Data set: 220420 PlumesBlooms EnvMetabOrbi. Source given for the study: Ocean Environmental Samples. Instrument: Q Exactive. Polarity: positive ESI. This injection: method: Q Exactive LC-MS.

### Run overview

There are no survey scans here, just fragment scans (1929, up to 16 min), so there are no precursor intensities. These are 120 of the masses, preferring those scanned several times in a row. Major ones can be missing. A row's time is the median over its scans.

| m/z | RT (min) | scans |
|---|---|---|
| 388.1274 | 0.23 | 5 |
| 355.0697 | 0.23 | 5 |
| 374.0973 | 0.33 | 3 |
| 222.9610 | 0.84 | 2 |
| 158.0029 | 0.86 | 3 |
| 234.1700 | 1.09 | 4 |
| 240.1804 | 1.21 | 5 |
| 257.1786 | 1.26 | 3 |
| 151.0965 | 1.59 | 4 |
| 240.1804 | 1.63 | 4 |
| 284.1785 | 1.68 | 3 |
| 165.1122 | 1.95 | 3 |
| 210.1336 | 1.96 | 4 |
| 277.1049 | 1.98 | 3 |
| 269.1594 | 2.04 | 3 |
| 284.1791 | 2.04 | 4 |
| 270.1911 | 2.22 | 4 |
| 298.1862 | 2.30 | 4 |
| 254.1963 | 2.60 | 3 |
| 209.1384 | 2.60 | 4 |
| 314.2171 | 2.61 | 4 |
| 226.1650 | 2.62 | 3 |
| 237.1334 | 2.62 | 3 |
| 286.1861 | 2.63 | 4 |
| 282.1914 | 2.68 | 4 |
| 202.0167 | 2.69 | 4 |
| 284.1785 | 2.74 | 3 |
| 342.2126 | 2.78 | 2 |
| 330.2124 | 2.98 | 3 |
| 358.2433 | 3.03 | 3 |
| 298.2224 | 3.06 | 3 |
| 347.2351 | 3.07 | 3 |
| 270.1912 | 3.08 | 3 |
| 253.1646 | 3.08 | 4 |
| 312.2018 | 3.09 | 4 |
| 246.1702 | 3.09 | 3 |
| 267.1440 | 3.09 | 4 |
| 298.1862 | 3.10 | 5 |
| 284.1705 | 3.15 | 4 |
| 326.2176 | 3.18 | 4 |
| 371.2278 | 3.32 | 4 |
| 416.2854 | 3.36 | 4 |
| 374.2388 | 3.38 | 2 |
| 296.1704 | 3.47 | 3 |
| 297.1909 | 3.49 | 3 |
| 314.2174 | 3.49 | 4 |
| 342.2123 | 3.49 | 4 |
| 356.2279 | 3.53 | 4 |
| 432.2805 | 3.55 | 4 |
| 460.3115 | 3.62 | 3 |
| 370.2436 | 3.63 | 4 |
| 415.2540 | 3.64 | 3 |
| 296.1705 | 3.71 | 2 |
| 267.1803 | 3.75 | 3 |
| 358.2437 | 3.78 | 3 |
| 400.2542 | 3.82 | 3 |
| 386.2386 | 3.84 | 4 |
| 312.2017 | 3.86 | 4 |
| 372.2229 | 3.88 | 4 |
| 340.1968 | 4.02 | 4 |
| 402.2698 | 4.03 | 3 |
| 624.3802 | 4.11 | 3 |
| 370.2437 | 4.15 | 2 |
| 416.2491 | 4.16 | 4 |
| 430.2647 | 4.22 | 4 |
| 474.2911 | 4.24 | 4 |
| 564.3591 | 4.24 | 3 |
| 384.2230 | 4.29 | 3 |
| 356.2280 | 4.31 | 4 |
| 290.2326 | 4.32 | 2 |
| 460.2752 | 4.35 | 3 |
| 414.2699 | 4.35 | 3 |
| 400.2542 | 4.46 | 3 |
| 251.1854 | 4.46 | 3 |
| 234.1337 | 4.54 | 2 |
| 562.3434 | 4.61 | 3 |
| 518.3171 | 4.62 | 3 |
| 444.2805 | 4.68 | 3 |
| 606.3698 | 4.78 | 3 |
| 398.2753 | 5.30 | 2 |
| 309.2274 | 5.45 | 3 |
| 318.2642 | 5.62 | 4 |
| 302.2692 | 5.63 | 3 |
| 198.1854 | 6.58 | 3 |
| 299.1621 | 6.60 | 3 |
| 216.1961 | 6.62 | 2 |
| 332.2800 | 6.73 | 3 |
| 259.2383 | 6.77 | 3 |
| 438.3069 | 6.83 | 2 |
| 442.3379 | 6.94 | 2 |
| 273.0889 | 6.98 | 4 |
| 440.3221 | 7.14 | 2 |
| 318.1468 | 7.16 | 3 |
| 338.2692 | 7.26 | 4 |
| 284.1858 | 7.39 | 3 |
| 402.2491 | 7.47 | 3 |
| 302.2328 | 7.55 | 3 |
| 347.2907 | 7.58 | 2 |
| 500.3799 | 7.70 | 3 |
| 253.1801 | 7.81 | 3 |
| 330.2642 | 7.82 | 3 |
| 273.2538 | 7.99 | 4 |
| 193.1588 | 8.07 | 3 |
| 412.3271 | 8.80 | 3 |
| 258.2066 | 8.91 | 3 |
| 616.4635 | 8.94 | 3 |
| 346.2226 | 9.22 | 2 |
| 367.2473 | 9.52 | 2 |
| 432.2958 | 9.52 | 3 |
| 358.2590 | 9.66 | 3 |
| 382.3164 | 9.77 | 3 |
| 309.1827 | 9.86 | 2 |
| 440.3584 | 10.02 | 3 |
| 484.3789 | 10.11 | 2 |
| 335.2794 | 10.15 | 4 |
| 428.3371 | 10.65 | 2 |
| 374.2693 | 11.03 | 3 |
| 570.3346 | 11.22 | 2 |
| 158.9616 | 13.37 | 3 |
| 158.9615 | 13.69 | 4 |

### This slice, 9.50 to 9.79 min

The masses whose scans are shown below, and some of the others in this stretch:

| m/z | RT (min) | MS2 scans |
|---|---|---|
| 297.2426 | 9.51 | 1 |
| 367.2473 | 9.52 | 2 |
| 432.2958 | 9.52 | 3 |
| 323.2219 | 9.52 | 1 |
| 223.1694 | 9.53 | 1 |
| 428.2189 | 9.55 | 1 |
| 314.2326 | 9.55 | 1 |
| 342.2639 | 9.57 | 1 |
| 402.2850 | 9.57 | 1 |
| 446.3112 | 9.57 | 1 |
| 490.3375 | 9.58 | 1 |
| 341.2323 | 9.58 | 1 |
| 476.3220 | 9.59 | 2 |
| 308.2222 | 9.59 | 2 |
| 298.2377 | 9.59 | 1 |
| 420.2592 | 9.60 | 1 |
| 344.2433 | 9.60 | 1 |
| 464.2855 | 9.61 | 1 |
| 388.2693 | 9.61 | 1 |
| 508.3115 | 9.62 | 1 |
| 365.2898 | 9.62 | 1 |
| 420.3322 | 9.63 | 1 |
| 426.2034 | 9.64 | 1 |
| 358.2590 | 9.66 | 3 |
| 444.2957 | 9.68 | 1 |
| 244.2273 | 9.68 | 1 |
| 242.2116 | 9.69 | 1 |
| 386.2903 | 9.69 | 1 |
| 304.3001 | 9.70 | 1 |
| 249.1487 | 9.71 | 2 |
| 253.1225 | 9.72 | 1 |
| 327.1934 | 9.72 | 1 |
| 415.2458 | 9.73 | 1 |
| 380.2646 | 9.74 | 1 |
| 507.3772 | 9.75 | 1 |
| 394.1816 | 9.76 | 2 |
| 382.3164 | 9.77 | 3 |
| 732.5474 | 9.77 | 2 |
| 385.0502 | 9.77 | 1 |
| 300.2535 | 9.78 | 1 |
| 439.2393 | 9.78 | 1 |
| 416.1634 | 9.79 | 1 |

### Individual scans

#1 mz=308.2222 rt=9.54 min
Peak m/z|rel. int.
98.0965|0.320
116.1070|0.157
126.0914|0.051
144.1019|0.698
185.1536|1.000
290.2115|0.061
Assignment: Ion formula C18H30NO3+; adduct and structure open. Estimated probability 0.99.
Peak assignments: 98.0965 C6H12N+; 116.1070 C6H14NO+ (loss of C12H16O2); 126.0914 C7H12NO+ (loss of C11H18O2); 144.1019 C7H14NO2+ (loss of C11H16O); 185.1536 C11H21O2+ (loss of C7H9NO); 290.2115 C18H28NO2+ (loss of H2O)

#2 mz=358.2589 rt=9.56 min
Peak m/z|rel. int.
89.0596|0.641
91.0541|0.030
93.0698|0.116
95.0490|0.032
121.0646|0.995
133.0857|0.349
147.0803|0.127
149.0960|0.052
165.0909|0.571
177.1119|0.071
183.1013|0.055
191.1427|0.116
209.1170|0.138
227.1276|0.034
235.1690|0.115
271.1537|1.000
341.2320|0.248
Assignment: Ion formula C19H36NO5+; adduct and structure open. Estimated probability 1.00.
Peak assignments: 93.0698 C7H9+; 121.0646 C8H9O+; 147.0803 C10H11O+; 149.0960 C10H13O+; 165.0909 C10H13O2+; 183.1013 C10H15O3+ (loss of C9H21NO2); 191.1427 C13H19O+; 271.1537 C14H23O5+ (loss of C5H13N); 341.2320 C19H33O5+ (loss of NH3)

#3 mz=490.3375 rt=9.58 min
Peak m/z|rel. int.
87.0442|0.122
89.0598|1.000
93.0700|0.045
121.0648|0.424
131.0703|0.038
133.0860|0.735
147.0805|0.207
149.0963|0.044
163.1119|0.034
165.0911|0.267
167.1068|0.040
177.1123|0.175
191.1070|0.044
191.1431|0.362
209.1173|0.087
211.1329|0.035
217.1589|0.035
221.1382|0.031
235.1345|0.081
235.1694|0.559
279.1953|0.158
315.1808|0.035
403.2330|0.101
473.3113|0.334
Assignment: Ion C25H48NO8+, likely [M+NH4]+ of C25H44O8; structure open. Estimated probability 0.98.
Chance of each structure for C25H44O8 [M+NH4]+: 0.12 CCC(C)(C)c1ccc(OCCOCCOCCOCCOCCOCCOCCO)cc1 (in silico); 0.88 not listed
Peak assignments: 87.0442 C4H7O2+; 89.0598 C4H9O2+; 93.0700 C7H9+; 121.0648 C8H9O+; 147.0805 C10H11O+; 149.0963 C10H13O+; 165.0911 C10H13O2+; 177.1123 C8H17O4+; 191.1070 C12H15O2+; 191.1431 C13H19O+; 209.1173 C12H17O3+; 235.1694 C15H23O2+; 403.2330 C20H35O8+ (loss of C5H13N); 473.3113 C25H45O8+ (loss of NH3)

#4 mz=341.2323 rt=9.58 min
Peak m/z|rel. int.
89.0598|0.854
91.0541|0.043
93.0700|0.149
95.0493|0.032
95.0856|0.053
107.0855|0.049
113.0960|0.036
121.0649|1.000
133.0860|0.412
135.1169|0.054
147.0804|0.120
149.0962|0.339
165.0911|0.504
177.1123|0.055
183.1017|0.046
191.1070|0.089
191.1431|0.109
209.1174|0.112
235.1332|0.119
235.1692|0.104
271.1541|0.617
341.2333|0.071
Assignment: Ion C19H33O5+, likely [M+H]+ of C19H32O5; structure open. Estimated probability 0.99.
Chance of each structure for C19H32O5 [M+H]+: 0.11 CCC(C)(C)c1ccc(OCCOCCOCCOCCO)cc1 (in silico); 0.89 not listed
Peak assignments: 91.0541 C7H7+; 93.0700 C7H9+; 95.0856 C7H11+; 107.0855 C8H11+; 121.0649 C8H9O+; 135.1169 C10H15+; 147.0804 C10H11O+; 149.0962 C10H13O+ (loss of C9H20O4); 165.0911 C10H13O2+ (loss of C9H20O3); 183.1017 C10H15O3+ (loss of C9H18O2); 191.1431 C13H19O+ (loss of C6H14O4); 209.1174 C12H17O3+ (loss of C7H16O2); 235.1692 C15H23O2+ (loss of C4H10O3); 271.1541 C14H23O5+ (loss of C5H10); 341.2333 precursor

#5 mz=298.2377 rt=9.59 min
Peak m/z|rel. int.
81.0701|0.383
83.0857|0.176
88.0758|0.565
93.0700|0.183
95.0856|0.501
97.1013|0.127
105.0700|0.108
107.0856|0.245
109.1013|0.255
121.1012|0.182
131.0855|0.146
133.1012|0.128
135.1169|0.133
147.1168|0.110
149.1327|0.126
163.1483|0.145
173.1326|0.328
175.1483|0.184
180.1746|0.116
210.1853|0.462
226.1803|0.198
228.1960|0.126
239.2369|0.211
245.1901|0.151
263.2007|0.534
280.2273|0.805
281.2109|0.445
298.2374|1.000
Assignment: Ion formula C17H32NO3+; adduct and structure open. Estimated probability 0.99.
Peak assignments: 81.0701 C6H9+; 83.0857 C6H11+; 93.0700 C7H9+; 95.0856 C7H11+; 97.1013 C7H13+; 105.0700 C8H9+; 107.0856 C8H11+ (loss of C9H21NO3); 109.1013 C8H13+ (loss of C9H19NO3); 121.1012 C9H13+ (loss of C8H19NO3); 131.0855 C10H11+; 135.1169 C10H15+ (loss of C7H17NO3); 147.1168 C11H15+; 149.1327 C11H17+ (loss of C6H15NO3); 163.1483 C12H19+ (loss of C5H13NO3); 180.1746 C12H22N+ (loss of C5H10O3); 210.1853 C13H24NO+ (loss of C4H8O2); 226.1803 C13H24NO2+ (loss of C4H8O); 228.1960 C13H26NO2+ (loss of C4H6O); 239.2369 C16H31O+ (loss of CHNO2); 245.1901 C17H25O+ (loss of 2 H2O + NH3); 263.2007 C17H27O2+ (loss of H2O + NH3); 280.2273 C17H30NO2+ (loss of H2O); 281.2109 C17H29O3+ (loss of NH3); 298.2374 precursor

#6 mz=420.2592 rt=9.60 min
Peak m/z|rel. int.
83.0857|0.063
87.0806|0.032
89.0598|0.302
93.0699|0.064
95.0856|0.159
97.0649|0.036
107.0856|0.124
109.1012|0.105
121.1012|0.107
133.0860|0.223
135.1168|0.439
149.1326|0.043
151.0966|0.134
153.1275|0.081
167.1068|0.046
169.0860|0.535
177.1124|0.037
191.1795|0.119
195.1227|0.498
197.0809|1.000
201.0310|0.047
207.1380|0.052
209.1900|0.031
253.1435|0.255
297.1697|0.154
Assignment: Ion formula probably C20H38NO8+. Another ion of the same compound would help confirm this. Estimated probability 0.81.
Peak assignments: 83.0857 C6H11+; 89.0598 C4H9O2+; 93.0699 C7H9+; 95.0856 C7H11+; 107.0856 C8H11+; 109.1012 C8H13+; 121.1012 C9H13+; 135.1168 C10H15+; 149.1326 C11H17+; 151.0966 C6H15O4+; 153.1275 C10H17O+; 167.1068 C10H15O2+; 169.0860 C9H13O3+; 191.1795 C14H23+; 195.1227 C8H19O5+; 197.0809 C10H13O4+; 207.1380 C13H19O2+

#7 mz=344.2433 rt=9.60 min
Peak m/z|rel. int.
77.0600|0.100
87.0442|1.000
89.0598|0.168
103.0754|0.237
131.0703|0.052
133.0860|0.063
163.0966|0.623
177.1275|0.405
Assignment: Ion formula probably C18H34NO5+. Estimated probability 0.79.
Peak assignments: 77.0600 C3H9O2+; 87.0442 C4H7O2+; 103.0754 C5H11O2+; 131.0703 C6H11O3+; 163.0966 C7H15O4+ (loss of C11H19NO); 177.1275 C12H17O+

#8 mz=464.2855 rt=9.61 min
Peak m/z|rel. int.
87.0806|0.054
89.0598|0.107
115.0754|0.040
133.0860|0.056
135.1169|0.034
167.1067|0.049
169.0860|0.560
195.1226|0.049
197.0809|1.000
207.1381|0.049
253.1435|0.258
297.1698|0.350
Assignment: Ion C22H42NO9+, likely [M+NH4]+ of C22H38O9; structure open. A better scan would help confirm this. Estimated probability 0.76.
Chance of each structure for C22H38O9 [M+NH4]+: 0.04 COC(=O)CCCCCCCC(=O)OCC(O)COC(=O)CCCCCCCC(=O)O (in silico); 0.03 COC(=O)CCCCCCCC(=O)OC(CO)COC(=O)CCCCCCCC(=O)O (in silico); 0.03 COC(=O)CCCCCCCC(=O)OCC(CO)OC(=O)CCCCCCCC(=O)O (in silico); 0.90 not listed
Peak assignments: 87.0806 C5H11O+; 89.0598 C4H9O2+; 115.0754 C6H11O2+; 167.1067 C10H15O2+; 169.0860 C9H13O3+; 195.1226 C8H19O5+; 197.0809 C10H13O4+; 207.1381 C13H19O2+; 253.1435 C14H21O4+

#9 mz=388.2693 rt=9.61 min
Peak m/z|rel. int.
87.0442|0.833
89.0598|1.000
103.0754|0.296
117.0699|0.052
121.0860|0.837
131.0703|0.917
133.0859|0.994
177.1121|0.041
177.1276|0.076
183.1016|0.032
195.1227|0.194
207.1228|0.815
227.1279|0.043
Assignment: Ion formula probably C20H38NO6+. Estimated probability 0.56.
Peak assignments: 87.0442 C4H7O2+; 89.0598 C4H9O2+; 103.0754 C5H11O2+; 117.0699 C9H9+; 121.0860 C5H13O3+; 131.0703 C6H11O3+; 177.1121 C8H17O4+; 177.1276 C12H17O+; 195.1227 C8H19O5+ (loss of C12H19NO); 207.1228 C9H19O5+ (loss of C11H19NO); 227.1279 C12H19O4+ (loss of C8H19NO2)

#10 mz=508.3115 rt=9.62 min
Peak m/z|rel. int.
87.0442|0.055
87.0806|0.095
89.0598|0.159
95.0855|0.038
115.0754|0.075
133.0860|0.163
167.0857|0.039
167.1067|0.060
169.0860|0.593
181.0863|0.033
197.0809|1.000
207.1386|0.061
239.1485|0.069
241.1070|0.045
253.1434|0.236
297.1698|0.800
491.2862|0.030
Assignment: Ion C24H46NO10+, likely [M+NH4]+ of C24H42O10; structure open. Estimated probability 0.82.
Peak assignments: 87.0442 C4H7O2+; 87.0806 C5H11O+; 89.0598 C4H9O2+; 115.0754 C6H11O2+; 167.1067 C10H15O2+; 169.0860 C9H13O3+; 197.0809 C10H13O4+; 207.1386 C13H19O2+; 239.1485 C10H23O6+; 241.1070 C12H17O5+; 253.1434 C14H21O4+

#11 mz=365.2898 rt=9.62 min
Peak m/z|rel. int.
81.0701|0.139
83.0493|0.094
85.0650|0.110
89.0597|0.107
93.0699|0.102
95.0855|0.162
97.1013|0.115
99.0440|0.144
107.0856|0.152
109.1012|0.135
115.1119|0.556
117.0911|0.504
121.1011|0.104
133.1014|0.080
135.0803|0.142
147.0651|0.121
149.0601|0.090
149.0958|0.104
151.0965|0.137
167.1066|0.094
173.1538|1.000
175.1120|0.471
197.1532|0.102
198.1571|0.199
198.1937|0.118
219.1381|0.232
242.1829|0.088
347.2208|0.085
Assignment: Ion formula C19H41O6+; adduct and structure open. Another ion of the same compound would help confirm this. Estimated probability 0.93.
Peak assignments: 81.0701 C6H9+; 83.0493 C5H7O+; 85.0650 C5H9O+; 89.0597 C4H9O2+; 93.0699 C7H9+; 95.0855 C7H11+; 97.1013 C7H13+; 99.0440 C5H7O2+; 107.0856 C8H11+; 109.1012 C8H13+; 115.1119 C7H15O+; 117.0911 C6H13O2+; 121.1011 C9H13+; 135.0803 C9H11O+; 147.0651 C6H11O4+; 149.0958 C10H13O+; 151.0965 C6H15O4+; 167.1066 C10H15O2+; 173.1538 C10H21O2+ (loss of C9H20O4); 175.1120 C12H15O+; 197.1532 C12H21O2+

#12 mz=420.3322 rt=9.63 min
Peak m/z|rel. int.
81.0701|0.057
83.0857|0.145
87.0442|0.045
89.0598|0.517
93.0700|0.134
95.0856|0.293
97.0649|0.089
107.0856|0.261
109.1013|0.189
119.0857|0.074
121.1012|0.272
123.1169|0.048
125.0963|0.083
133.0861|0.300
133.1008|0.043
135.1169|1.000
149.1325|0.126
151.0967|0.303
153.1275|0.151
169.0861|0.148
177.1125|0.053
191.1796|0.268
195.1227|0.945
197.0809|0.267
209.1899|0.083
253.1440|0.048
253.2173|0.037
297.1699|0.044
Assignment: Ion C22H46NO6+, likely [M+NH4]+ of C22H42O6; structure open. Estimated probability 0.89.
Peak assignments: 81.0701 C6H9+; 83.0857 C6H11+; 87.0442 C4H7O2+; 93.0700 C7H9+; 95.0856 C7H11+; 97.0649 C6H9O+; 107.0856 C8H11+; 109.1013 C8H13+; 119.0857 C9H11+; 121.1012 C9H13+; 123.1169 C9H15+; 125.0963 C8H13O+; 135.1169 C10H15+; 149.1325 C11H17+; 151.0967 C6H15O4+; 153.1275 C10H17O+; 169.0861 C9H13O3+; 191.1796 C14H23+; 195.1227 C8H19O5+; 197.0809 C10H13O4+; 209.1899 C14H25O+

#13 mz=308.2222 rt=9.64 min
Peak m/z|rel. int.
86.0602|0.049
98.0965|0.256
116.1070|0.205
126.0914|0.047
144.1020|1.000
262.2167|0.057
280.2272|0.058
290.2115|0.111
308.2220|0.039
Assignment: Ion formula C18H30NO3+; adduct and structure open. Estimated probability 0.99.
Peak assignments: 86.0602 C4H8NO+; 98.0965 C6H12N+; 116.1070 C6H14NO+ (loss of C12H16O2); 126.0914 C7H12NO+ (loss of C11H18O2); 144.1020 C7H14NO2+ (loss of C11H16O); 262.2167 C17H28NO+ (loss of CH2O2); 280.2272 C17H30NO2+ (loss of CO); 290.2115 C18H28NO2+ (loss of H2O); 308.2220 precursor

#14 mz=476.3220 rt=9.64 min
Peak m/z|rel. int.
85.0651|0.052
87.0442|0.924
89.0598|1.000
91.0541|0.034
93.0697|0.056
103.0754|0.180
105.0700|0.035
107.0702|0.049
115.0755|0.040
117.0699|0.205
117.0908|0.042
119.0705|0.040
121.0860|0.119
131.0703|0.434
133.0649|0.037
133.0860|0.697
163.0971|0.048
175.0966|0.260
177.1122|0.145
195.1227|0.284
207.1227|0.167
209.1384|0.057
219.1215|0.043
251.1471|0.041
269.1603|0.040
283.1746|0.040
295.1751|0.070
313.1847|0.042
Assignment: Ion formula probably C24H46NO8+. Another ion of the same compound would help confirm this. Estimated probability 0.89.
Peak assignments: 85.0651 C5H9O+; 87.0442 C4H7O2+; 89.0598 C4H9O2+; 93.0697 C7H9+; 103.0754 C5H11O2+; 107.0702 C4H11O3+; 117.0699 C9H9+; 117.0908 C6H13O2+; 121.0860 C5H13O3+; 131.0703 C6H11O3+; 163.0971 C7H15O4+; 175.0966 C8H15O4+; 177.1122 C8H17O4+; 195.1227 C8H19O5+; 207.1227 C9H19O5+; 209.1384 C9H21O5+; 269.1603 C11H25O7+; 283.1746 C12H27O7+ (loss of C12H19NO); 295.1751 C13H27O7+ (loss of C11H19NO)

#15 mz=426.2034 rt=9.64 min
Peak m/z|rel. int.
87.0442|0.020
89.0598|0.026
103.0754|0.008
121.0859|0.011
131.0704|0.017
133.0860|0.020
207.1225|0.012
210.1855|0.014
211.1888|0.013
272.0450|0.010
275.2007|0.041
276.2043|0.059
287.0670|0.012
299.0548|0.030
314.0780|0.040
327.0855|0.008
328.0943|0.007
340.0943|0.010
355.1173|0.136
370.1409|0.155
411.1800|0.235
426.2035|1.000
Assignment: Neutral losses: C4H8 to 370.1409. Fragments with one fitting formula: 131.0704 C6H11O3+, 89.0598 C4H9O2+, 87.0442 C4H7O2+.

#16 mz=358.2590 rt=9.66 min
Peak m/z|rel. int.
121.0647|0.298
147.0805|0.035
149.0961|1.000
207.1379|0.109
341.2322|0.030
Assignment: Appears at about the same time as scan 4, and the two masses fit one molecule, C19H32O5, as [M+H]+ there and [M+NH4]+ here. So this ion is probably C19H36NO5+.
Peak assignments: 121.0647 C8H9O+; 149.0961 C10H13O+

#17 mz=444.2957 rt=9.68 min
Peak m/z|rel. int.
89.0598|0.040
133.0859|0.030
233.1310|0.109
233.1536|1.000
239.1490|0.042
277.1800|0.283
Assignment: Ion C23H42NO7+, likely [M+NH4]+ of C23H38O7; structure open. A better scan would help confirm this. Estimated probability 0.92.
Peak assignments: 89.0598 C4H9O2+; 233.1536 C15H21O2+; 239.1490 C10H23O6+

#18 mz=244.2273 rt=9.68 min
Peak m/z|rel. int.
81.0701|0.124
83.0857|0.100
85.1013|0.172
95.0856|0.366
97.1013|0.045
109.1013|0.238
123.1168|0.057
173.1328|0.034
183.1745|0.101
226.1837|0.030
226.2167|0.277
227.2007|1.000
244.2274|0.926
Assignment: Tentatively N-lauroylethanolamine, CCCCCCCCCCCC(=O)NCCO or a related isomer (C14H29NO2, [M+H]+). Estimated probability 0.52. Likely class: Organonitrogen compounds.
Peak assignments: 81.0701 C6H9+; 83.0857 C6H11+ (loss of C8H19NO2); 85.1013 C6H13+ (loss of C8H17NO2); 95.0856 C7H11+; 97.1013 C7H13+ (loss of C7H17NO2); 109.1013 C8H13+; 123.1168 C9H15+; 183.1745 C12H23O+ (loss of C2H7NO); 226.2167 C14H28NO+ (loss of H2O); 227.2007 C14H27O2+ (loss of NH3); 244.2274 precursor

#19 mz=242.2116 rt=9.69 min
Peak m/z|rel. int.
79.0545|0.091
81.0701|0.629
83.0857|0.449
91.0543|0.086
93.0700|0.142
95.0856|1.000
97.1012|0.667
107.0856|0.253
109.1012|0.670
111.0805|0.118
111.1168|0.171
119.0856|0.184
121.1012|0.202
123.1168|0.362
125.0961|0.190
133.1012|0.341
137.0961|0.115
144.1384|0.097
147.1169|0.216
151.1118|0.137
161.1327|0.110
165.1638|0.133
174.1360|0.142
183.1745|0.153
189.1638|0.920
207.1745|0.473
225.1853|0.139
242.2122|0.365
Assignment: Ion formula C14H28NO2+; adduct and structure open. Estimated probability 1.00.
Peak assignments: 79.0545 C6H7+; 81.0701 C6H9+ (loss of C8H19NO2); 83.0857 C6H11+ (loss of C8H17NO2); 91.0543 C7H7+; 93.0700 C7H9+; 95.0856 C7H11+ (loss of C7H17NO2); 97.1012 C7H13+ (loss of C7H15NO2); 107.0856 C8H11+; 109.1012 C8H13+ (loss of C6H15NO2); 111.0805 C7H11O+ (loss of C7H17NO); 111.1168 C8H15+ (loss of C6H13NO2); 119.0856 C9H11+; 121.1012 C9H13+; 123.1168 C9H15+ (loss of C5H13NO2); 125.0961 C8H13O+ (loss of C6H15NO); 144.1384 C8H18NO+ (loss of C6H10O); 147.1169 C11H15+; 161.1327 C12H17+; 165.1638 C12H21+ (loss of C2H7NO2); 183.1745 C12H23O+ (loss of C2H5NO); 189.1638 C14H21+ (loss of 2 H2O + NH3); 207.1745 C14H23O+ (loss of H2O + NH3); 225.1853 C14H25O2+ (loss of NH3); 242.2122 precursor

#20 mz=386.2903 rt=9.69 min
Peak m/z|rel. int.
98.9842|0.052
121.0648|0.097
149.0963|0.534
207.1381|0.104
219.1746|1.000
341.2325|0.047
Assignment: Ion formula probably C21H40NO5+. Another ion of the same compound would help confirm this. Some main peaks are unassigned, so the spectrum may be mixed.

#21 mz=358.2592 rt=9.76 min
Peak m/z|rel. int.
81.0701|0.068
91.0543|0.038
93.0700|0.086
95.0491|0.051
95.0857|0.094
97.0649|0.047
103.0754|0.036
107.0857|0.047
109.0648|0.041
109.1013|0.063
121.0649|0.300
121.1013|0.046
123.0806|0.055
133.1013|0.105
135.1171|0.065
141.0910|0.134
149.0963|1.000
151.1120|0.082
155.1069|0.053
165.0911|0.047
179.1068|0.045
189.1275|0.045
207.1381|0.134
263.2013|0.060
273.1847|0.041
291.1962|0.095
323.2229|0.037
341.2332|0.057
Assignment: Comes out with scan 4, and the two masses fit one molecule, C19H32O5, as [M+H]+ there and [M+NH4]+ here. So this ion is probably C19H36NO5+.
Peak assignments: 81.0701 C6H9+; 93.0700 C7H9+; 95.0491 C6H7O+; 95.0857 C7H11+; 97.0649 C6H9O+; 107.0857 C8H11+; 109.0648 C7H9O+; 109.1013 C8H13+; 121.0649 C8H9O+; 121.1013 C9H13+; 123.0806 C8H11O+; 135.1171 C10H15+; 141.0910 C8H13O2+; 149.0963 C10H13O+; 151.1120 C10H15O+; 155.1069 C9H15O2+; 165.0911 C10H13O2+; 179.1068 C11H15O2+; 189.1275 C13H17O+; 263.2013 C17H27O2+; 273.1847 C18H25O2+; 291.1962 C18H27O3+; 341.2332 C19H33O5+ (loss of NH3)

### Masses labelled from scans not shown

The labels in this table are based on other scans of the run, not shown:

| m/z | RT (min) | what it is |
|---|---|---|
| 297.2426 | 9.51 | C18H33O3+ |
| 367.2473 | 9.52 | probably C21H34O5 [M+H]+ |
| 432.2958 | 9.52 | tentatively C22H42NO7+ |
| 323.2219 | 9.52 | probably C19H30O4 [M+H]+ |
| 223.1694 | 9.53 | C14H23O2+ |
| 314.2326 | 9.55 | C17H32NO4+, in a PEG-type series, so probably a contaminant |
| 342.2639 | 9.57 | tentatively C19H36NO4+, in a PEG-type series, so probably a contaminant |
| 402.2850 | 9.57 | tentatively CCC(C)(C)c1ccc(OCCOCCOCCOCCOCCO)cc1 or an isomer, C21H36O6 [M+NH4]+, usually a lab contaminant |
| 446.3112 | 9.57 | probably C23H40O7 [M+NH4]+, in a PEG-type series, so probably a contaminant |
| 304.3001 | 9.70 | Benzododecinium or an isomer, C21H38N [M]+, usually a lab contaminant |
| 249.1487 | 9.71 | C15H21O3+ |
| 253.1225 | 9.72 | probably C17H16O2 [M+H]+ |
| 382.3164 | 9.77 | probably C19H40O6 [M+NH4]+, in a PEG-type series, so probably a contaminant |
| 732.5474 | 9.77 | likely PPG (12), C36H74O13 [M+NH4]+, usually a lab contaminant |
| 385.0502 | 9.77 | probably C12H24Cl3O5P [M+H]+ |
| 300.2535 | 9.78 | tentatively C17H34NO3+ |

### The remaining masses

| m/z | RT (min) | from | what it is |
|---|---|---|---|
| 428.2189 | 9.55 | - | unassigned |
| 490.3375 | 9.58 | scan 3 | probably C25H44O8 [M+NH4]+, in a PEG-type series, so probably a contaminant |
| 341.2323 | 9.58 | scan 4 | probably C19H32O5 [M+H]+ |
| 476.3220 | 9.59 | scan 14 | tentatively C24H46NO8+ |
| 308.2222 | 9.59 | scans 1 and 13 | C18H30NO3+ |
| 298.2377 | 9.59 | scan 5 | C17H32NO3+, in a PEG-type series, so probably a contaminant |
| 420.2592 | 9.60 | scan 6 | tentatively C20H38NO8+ |
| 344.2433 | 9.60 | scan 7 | tentatively C18H34NO5+ |
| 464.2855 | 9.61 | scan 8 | probably C22H38O9 [M+NH4]+ |
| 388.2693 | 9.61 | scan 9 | tentatively C20H38NO6+ |
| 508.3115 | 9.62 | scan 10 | probably C24H42O10 [M+NH4]+ |
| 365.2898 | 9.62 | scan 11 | probably C19H41O6+ |
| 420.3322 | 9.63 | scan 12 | probably C22H42O6 [M+NH4]+ |
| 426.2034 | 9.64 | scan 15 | unassigned |
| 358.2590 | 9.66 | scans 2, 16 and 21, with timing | probably [M+NH4]+ of the molecule that gives 341.2323 (C19H32O5) |
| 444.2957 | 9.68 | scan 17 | probably C23H38O7 [M+NH4]+ |
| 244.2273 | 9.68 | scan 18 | tentatively N-lauroylethanolamine or an isomer, C14H29NO2 [M+H]+ |
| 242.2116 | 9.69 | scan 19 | C14H28NO2+ |
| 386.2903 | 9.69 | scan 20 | tentatively C21H40NO5+ (the spectrum may be mixed), in a PEG-type series, so probably a contaminant |
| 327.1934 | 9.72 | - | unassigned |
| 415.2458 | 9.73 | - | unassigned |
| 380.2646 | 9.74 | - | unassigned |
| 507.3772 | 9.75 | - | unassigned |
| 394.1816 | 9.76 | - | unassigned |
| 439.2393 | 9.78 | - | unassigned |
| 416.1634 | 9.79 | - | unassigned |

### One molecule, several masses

- At 9.58 min, 2 masses probably come from one molecule, C19H32O5: 341.2323 [M+H]+ and 358.2590 [M+NH4]+.